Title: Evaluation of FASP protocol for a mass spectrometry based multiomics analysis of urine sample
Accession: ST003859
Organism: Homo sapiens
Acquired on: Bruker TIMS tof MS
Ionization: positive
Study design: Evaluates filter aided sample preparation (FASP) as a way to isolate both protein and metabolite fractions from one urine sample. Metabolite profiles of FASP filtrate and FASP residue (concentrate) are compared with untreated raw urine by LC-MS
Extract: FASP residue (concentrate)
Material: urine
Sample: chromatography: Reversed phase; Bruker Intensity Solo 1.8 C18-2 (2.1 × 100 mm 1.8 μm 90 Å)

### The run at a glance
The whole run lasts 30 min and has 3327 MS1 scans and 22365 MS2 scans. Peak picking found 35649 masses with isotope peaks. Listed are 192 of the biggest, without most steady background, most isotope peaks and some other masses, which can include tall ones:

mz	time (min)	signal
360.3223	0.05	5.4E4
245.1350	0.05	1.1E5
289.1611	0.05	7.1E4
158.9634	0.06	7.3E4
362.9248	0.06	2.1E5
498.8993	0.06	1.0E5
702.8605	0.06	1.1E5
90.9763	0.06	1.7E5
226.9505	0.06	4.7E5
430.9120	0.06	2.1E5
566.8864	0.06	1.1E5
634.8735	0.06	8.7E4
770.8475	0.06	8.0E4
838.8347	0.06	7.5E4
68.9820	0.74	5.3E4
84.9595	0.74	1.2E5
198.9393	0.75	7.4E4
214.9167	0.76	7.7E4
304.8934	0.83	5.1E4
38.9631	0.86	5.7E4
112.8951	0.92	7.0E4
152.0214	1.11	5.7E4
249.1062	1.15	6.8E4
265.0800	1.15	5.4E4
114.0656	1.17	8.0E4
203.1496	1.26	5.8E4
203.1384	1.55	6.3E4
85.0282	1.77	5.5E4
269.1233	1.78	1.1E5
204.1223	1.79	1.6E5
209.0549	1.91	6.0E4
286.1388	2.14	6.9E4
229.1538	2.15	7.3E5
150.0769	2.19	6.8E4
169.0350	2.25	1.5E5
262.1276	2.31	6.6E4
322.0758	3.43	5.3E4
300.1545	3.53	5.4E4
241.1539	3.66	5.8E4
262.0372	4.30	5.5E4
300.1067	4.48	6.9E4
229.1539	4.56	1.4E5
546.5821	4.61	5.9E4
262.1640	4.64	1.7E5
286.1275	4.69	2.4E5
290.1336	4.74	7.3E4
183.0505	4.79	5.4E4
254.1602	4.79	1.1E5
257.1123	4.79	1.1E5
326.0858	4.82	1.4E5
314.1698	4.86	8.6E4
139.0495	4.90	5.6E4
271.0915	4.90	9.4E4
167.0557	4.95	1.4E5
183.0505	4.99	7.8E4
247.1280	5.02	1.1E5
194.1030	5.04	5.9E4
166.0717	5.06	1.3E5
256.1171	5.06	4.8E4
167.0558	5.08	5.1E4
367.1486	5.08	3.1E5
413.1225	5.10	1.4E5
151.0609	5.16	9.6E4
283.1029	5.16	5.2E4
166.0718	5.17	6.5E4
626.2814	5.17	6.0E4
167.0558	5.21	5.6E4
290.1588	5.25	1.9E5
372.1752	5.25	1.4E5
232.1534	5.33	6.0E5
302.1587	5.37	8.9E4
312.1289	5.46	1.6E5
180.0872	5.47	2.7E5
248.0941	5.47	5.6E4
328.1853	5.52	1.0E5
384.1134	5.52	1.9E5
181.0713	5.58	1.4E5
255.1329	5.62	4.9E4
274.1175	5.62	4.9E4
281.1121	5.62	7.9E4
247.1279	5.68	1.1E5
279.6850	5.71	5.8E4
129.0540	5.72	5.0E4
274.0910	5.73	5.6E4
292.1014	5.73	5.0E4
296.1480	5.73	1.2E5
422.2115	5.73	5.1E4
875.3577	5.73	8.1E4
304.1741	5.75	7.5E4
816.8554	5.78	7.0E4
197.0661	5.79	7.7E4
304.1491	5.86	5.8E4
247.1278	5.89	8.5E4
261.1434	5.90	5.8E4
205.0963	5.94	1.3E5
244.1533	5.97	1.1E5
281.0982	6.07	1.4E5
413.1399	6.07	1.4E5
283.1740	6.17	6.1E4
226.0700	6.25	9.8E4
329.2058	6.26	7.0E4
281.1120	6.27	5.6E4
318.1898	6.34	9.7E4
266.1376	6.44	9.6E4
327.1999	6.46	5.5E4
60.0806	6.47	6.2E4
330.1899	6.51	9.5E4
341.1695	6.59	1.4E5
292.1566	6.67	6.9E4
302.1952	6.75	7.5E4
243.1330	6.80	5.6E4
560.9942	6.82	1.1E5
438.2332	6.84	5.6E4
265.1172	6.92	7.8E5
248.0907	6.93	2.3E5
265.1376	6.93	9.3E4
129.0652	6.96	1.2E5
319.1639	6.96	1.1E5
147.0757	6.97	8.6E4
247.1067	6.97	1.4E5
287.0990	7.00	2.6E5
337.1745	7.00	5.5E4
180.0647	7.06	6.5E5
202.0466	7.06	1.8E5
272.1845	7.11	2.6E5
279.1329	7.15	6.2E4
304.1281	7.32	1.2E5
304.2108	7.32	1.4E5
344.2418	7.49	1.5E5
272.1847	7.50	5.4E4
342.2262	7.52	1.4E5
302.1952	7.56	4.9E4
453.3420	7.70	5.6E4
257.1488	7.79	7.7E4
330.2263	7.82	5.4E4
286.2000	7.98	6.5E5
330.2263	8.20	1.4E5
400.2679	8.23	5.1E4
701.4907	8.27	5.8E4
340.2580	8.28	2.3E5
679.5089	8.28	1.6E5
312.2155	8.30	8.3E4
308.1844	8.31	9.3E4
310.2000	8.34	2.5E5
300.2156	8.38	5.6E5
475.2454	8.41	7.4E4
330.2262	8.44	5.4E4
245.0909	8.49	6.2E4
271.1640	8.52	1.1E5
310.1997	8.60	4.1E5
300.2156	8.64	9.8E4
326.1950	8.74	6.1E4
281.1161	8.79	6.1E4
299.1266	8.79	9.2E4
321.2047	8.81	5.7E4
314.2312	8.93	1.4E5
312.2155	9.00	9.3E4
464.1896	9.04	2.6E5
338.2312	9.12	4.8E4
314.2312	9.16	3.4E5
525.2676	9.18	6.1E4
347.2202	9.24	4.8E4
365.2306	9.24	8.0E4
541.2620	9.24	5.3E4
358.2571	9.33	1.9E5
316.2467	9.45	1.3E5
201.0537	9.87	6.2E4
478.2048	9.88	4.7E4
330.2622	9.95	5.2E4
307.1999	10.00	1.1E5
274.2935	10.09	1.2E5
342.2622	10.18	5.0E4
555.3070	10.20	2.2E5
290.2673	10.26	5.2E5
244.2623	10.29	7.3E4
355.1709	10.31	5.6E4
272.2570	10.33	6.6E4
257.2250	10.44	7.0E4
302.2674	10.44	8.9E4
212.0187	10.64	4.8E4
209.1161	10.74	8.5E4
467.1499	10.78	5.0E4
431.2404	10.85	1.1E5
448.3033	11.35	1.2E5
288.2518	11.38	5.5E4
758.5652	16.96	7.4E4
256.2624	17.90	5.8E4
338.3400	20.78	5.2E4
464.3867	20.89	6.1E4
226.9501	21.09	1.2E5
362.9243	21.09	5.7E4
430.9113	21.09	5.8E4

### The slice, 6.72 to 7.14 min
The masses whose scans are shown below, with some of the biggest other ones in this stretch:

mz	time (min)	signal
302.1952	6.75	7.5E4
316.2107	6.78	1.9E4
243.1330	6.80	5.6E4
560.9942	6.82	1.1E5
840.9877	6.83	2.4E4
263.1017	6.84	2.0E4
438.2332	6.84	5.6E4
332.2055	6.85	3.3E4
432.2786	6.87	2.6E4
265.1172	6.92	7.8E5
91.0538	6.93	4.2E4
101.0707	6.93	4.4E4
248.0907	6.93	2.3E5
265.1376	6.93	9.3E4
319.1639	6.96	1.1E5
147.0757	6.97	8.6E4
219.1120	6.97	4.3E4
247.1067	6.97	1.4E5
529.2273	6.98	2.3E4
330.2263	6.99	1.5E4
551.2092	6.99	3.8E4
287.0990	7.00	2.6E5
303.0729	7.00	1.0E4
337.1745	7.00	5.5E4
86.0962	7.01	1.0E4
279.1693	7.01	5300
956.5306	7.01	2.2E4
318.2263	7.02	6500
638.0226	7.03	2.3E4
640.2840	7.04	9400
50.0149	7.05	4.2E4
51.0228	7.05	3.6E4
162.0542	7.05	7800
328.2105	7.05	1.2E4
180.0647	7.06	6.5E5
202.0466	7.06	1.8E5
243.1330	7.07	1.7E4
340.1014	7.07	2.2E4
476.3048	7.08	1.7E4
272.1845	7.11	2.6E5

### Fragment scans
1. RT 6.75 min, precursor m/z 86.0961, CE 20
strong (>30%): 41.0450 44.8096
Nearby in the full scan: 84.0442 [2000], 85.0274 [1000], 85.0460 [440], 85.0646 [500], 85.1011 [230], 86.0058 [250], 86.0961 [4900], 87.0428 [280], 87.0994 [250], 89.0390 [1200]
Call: Composition C5H12N+; not identified further. A better scan would help confirm this. Much of the strong signal is not assigned to this ion.

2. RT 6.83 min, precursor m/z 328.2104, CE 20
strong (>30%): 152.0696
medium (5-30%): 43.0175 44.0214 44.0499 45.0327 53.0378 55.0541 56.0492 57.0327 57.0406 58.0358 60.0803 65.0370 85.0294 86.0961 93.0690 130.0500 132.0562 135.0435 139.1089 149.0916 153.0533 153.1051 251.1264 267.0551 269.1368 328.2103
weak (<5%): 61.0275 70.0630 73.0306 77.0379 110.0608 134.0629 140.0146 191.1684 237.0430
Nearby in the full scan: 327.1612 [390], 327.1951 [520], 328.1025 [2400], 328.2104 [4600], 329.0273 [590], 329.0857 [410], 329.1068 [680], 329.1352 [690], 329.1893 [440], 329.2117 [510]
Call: Tentative composition C17H30NO5+. Estimated probability 0.54.

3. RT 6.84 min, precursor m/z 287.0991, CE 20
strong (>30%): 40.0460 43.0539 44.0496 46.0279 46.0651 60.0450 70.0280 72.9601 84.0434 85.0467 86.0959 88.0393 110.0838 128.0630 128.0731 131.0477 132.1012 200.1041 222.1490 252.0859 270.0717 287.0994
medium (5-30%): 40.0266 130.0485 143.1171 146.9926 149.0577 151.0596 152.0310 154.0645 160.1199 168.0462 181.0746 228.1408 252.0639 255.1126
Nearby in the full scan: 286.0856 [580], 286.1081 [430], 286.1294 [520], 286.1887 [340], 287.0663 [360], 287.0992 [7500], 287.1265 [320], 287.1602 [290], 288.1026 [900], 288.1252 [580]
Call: Losses from the precursor: NH3 to 270.0717. Tentative composition C13H16N2NaO4+. Another ion of the same compound would help confirm this. Estimated probability 0.88.

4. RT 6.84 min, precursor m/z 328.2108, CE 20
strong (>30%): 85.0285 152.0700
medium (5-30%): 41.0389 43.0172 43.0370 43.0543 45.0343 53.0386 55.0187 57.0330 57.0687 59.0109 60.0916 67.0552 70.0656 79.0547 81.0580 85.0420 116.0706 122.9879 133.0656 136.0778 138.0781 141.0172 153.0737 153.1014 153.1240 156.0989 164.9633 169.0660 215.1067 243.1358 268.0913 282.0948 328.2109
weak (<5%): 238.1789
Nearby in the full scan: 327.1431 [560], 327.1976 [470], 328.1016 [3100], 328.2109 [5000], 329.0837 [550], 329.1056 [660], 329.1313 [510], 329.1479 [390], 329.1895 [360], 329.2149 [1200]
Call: Tentative composition C17H30NO5+. A better scan would help confirm this. Estimated probability 0.77.

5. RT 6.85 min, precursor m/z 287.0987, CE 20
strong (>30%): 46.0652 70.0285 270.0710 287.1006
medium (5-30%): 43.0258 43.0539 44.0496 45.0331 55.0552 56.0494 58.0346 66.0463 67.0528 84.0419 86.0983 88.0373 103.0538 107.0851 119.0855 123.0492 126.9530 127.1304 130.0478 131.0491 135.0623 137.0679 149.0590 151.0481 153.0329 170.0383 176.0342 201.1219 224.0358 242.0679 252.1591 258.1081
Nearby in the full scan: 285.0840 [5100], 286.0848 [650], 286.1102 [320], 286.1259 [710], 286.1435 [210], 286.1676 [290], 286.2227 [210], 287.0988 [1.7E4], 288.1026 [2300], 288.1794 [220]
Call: Tentative composition C13H16N2NaO4+. Another ion of the same compound would help confirm this. Estimated probability 0.88.

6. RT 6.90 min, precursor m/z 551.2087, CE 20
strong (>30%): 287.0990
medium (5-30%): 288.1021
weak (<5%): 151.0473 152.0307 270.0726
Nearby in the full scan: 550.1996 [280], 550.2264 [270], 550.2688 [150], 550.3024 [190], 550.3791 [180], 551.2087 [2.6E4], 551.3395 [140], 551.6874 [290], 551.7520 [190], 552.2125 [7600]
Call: Comes out with scan 3, and together they fit one molecule, C13H16N2O4, as [M+Na]+ there and [2M+Na]+ here. So this ion is probably C26H32N4NaO8+.

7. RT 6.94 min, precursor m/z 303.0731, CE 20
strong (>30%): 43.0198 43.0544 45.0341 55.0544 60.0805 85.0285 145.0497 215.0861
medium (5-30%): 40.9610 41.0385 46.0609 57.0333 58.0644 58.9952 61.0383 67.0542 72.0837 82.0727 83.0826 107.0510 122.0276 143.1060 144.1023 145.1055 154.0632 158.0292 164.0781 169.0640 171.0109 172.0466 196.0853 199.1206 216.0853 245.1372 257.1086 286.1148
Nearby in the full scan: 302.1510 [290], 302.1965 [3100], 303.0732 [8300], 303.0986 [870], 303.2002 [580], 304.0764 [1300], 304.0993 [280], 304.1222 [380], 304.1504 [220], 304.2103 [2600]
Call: Elutes with scan 3, and together they fit one molecule, C13H16N2O4, as [M+Na]+ there and [M+K]+ here. C13H16N2O4, seen as [M+K]+; assigned to Phenylacetylglutamine, NC(=O)CCC(NC(=O)Cc1ccccc1)C(=O)O. Estimated probability 0.92. Likely class: Carboxylic acids and derivatives. Another ion of the same compound would help confirm this.

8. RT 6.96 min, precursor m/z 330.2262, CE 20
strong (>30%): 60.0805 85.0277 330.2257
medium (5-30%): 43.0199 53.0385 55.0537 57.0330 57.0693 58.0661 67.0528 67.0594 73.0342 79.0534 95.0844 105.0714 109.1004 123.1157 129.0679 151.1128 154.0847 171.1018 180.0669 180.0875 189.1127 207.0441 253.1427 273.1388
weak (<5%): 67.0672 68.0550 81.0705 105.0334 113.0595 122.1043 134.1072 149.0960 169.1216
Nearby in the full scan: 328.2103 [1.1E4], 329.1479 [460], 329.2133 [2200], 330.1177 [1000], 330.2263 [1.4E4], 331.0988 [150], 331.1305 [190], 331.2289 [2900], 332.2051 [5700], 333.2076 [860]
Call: Peaks explained: 85.0277 C4H5O2+, 60.0805 C3H10N+, 57.0330 C3H5O+, 55.0537 C4H7+. Lipid: CAR 10:1;O (C17H31NO5, [M+H]+). Only the carbons, unsaturation and extra oxygens of the chain are known.

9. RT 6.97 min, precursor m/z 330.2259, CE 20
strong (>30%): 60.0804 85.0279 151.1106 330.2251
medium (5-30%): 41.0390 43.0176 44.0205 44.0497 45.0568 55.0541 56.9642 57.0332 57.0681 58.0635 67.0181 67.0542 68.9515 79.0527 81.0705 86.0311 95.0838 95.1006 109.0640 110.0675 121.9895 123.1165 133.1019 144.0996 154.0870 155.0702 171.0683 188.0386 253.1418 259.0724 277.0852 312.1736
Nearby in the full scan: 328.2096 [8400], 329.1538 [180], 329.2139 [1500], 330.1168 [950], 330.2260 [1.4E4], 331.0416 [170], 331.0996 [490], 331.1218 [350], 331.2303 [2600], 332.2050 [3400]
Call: Fragment formulas: 151.1106 C10H15O+, 85.0279 C4H5O2+, 60.0804 C3H10N+, 41.0390 C3H5+. [M+H]+ of CAR 10:1;O, C17H31NO5 (rule-based lipid annotation).

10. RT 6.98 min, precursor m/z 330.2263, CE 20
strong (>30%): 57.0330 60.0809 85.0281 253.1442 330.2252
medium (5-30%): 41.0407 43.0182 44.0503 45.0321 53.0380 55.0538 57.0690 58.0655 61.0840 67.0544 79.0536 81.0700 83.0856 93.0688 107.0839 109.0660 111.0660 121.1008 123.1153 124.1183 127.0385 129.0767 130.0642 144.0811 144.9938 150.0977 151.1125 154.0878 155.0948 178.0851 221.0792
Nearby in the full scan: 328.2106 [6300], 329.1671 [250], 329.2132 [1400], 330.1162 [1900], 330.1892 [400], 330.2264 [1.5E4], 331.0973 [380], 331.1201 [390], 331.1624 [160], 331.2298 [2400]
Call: Peaks explained: 85.0281 C4H5O2+, 60.0809 C3H10N+, 57.0330 C3H5O+, 55.0538 C4H7+. [M+H]+ of CAR 10:1;O, C17H31NO5 (rule-based lipid annotation).

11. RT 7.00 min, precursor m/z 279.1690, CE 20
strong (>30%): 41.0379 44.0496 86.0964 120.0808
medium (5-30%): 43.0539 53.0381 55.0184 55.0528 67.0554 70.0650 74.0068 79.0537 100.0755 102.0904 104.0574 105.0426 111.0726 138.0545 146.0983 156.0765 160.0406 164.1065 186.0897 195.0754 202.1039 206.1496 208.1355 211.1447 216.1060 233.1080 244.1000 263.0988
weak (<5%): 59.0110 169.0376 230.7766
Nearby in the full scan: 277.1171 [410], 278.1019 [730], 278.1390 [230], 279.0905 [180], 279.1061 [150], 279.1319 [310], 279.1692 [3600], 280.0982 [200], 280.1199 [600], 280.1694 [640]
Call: Fragment formulas: 120.0808 C8H10N+, 86.0964 C5H12N+, 53.0381 C4H5+, 44.0496 C2H6N+, 43.0539 C3H7+, 41.0379 C3H5+. Composition C15H23N2O3+; not identified further. Estimated probability 0.91. Likely class: Carboxylic acids and derivatives.

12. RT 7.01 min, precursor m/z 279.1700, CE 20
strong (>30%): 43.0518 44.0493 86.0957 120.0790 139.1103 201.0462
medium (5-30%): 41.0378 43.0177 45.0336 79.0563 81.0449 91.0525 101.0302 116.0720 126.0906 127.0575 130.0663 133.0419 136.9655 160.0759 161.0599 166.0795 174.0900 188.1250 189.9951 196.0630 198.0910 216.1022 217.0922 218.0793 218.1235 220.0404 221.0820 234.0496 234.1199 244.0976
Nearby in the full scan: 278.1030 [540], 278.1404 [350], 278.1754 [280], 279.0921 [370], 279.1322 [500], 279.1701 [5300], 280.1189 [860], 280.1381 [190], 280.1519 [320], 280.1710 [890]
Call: Tentative composition C15H23N2O3+. A better scan would help confirm this. Much of the strong signal is not assigned to this ion.

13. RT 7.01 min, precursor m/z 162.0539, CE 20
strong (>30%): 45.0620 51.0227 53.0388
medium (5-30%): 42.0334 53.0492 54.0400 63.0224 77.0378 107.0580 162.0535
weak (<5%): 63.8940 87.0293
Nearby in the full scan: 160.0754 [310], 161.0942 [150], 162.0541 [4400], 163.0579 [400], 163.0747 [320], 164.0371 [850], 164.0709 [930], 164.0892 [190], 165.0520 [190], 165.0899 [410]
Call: Assigned product ions: 77.0378 C6H5+, 53.0388 C4H5+, 51.0227 C4H3+. Tentative composition C9H8NO2+. Estimated probability 0.76.

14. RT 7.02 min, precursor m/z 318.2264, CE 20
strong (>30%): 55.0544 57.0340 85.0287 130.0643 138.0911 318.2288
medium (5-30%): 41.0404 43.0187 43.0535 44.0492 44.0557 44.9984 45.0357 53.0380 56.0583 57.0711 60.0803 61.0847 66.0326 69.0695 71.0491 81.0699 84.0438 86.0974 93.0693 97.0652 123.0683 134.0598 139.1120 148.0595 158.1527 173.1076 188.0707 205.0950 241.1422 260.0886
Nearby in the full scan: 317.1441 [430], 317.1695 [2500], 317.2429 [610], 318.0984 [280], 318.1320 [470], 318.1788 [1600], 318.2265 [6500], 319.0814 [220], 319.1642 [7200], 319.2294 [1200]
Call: Assigned ions: 138.0911 C8H12NO+, 55.0544 C4H7+. Lipid: CAR 9:0;O (C16H31NO5, [M+H]+). The places of the oxygens and of any double bond are not determined.

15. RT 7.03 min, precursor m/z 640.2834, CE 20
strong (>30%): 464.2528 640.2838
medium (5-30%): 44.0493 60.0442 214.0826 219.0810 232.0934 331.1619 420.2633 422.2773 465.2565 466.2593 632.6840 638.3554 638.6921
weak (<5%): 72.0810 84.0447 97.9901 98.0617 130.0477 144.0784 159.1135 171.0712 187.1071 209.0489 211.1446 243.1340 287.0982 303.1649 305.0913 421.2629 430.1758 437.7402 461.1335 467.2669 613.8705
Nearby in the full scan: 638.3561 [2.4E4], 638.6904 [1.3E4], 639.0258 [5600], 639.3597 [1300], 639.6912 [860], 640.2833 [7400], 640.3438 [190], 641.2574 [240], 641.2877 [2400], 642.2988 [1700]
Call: Losses from the precursor: C6H8O6 to 464.2528. By mass alone: 72.0810 C4H10N+, 60.0442 C2H6NO+, 44.0493 C2H6N+. Formula: undetermined. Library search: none.

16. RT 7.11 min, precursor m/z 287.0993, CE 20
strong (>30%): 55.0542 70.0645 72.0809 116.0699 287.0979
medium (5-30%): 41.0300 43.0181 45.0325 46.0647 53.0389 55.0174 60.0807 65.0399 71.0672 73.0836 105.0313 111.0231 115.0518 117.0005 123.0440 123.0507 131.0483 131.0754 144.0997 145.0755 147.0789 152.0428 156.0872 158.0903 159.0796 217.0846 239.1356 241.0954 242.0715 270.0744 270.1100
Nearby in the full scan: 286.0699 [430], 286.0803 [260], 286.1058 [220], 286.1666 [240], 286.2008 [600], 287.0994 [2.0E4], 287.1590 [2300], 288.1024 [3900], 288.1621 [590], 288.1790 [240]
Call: Appears at about the same time as scan 7, and the two masses fit one molecule, C13H16N2O4, as [M+K]+ there and [M+Na]+ here. That would make the ion C13H16N2NaO4+.

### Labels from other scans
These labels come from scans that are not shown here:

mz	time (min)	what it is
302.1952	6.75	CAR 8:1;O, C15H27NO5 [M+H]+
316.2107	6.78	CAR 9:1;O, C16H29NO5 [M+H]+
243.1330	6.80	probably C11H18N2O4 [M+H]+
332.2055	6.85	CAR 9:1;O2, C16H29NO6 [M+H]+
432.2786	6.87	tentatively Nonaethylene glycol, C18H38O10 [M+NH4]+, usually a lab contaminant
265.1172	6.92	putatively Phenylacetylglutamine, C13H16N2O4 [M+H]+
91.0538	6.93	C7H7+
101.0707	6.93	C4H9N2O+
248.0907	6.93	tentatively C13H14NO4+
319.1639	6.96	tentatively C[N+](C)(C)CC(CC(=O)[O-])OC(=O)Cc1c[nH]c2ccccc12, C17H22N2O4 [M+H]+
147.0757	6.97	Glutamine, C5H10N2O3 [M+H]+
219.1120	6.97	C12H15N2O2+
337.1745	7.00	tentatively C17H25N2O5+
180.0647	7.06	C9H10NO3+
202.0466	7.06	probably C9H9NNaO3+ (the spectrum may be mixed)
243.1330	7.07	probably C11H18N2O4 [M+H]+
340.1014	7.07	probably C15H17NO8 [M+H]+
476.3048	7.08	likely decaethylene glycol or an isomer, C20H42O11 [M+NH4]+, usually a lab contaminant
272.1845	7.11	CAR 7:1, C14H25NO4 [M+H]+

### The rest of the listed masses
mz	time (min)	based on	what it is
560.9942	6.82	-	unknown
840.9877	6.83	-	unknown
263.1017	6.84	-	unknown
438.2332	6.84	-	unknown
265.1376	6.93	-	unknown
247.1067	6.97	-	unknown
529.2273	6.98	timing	probably [2M+H]+ of the molecule that gives 303.0729 (likely Phenylacetylglutamine)
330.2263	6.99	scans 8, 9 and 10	CAR 10:1;O, C17H31NO5 [M+H]+
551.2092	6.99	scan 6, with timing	probably [2M+Na]+ of the molecule that gives 303.0729 (likely Phenylacetylglutamine)
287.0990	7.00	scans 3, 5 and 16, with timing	probably [M+Na]+ of the molecule that gives 303.0729 (likely Phenylacetylglutamine)
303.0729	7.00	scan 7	likely Phenylacetylglutamine, C13H16N2O4 [M+K]+
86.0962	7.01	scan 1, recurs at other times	probably C5H12N+ (the spectrum may be mixed) (perhaps background, or a peak's tail)
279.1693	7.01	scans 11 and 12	C15H23N2O3+
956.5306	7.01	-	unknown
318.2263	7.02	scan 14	CAR 9:0;O, C16H31NO5 [M+H]+
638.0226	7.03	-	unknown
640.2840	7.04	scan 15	unknown
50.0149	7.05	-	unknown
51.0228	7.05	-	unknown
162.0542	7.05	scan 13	tentatively C9H8NO2+
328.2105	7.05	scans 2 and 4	tentatively C17H30NO5+

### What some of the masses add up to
- At 7.00 min, 4 masses probably come from one molecule, likely Phenylacetylglutamine (C13H16N2O4): 303.0729 [M+K]+, 287.0990 [M+Na]+, 529.2273 [2M+H]+ and 551.2092 [2M+Na]+.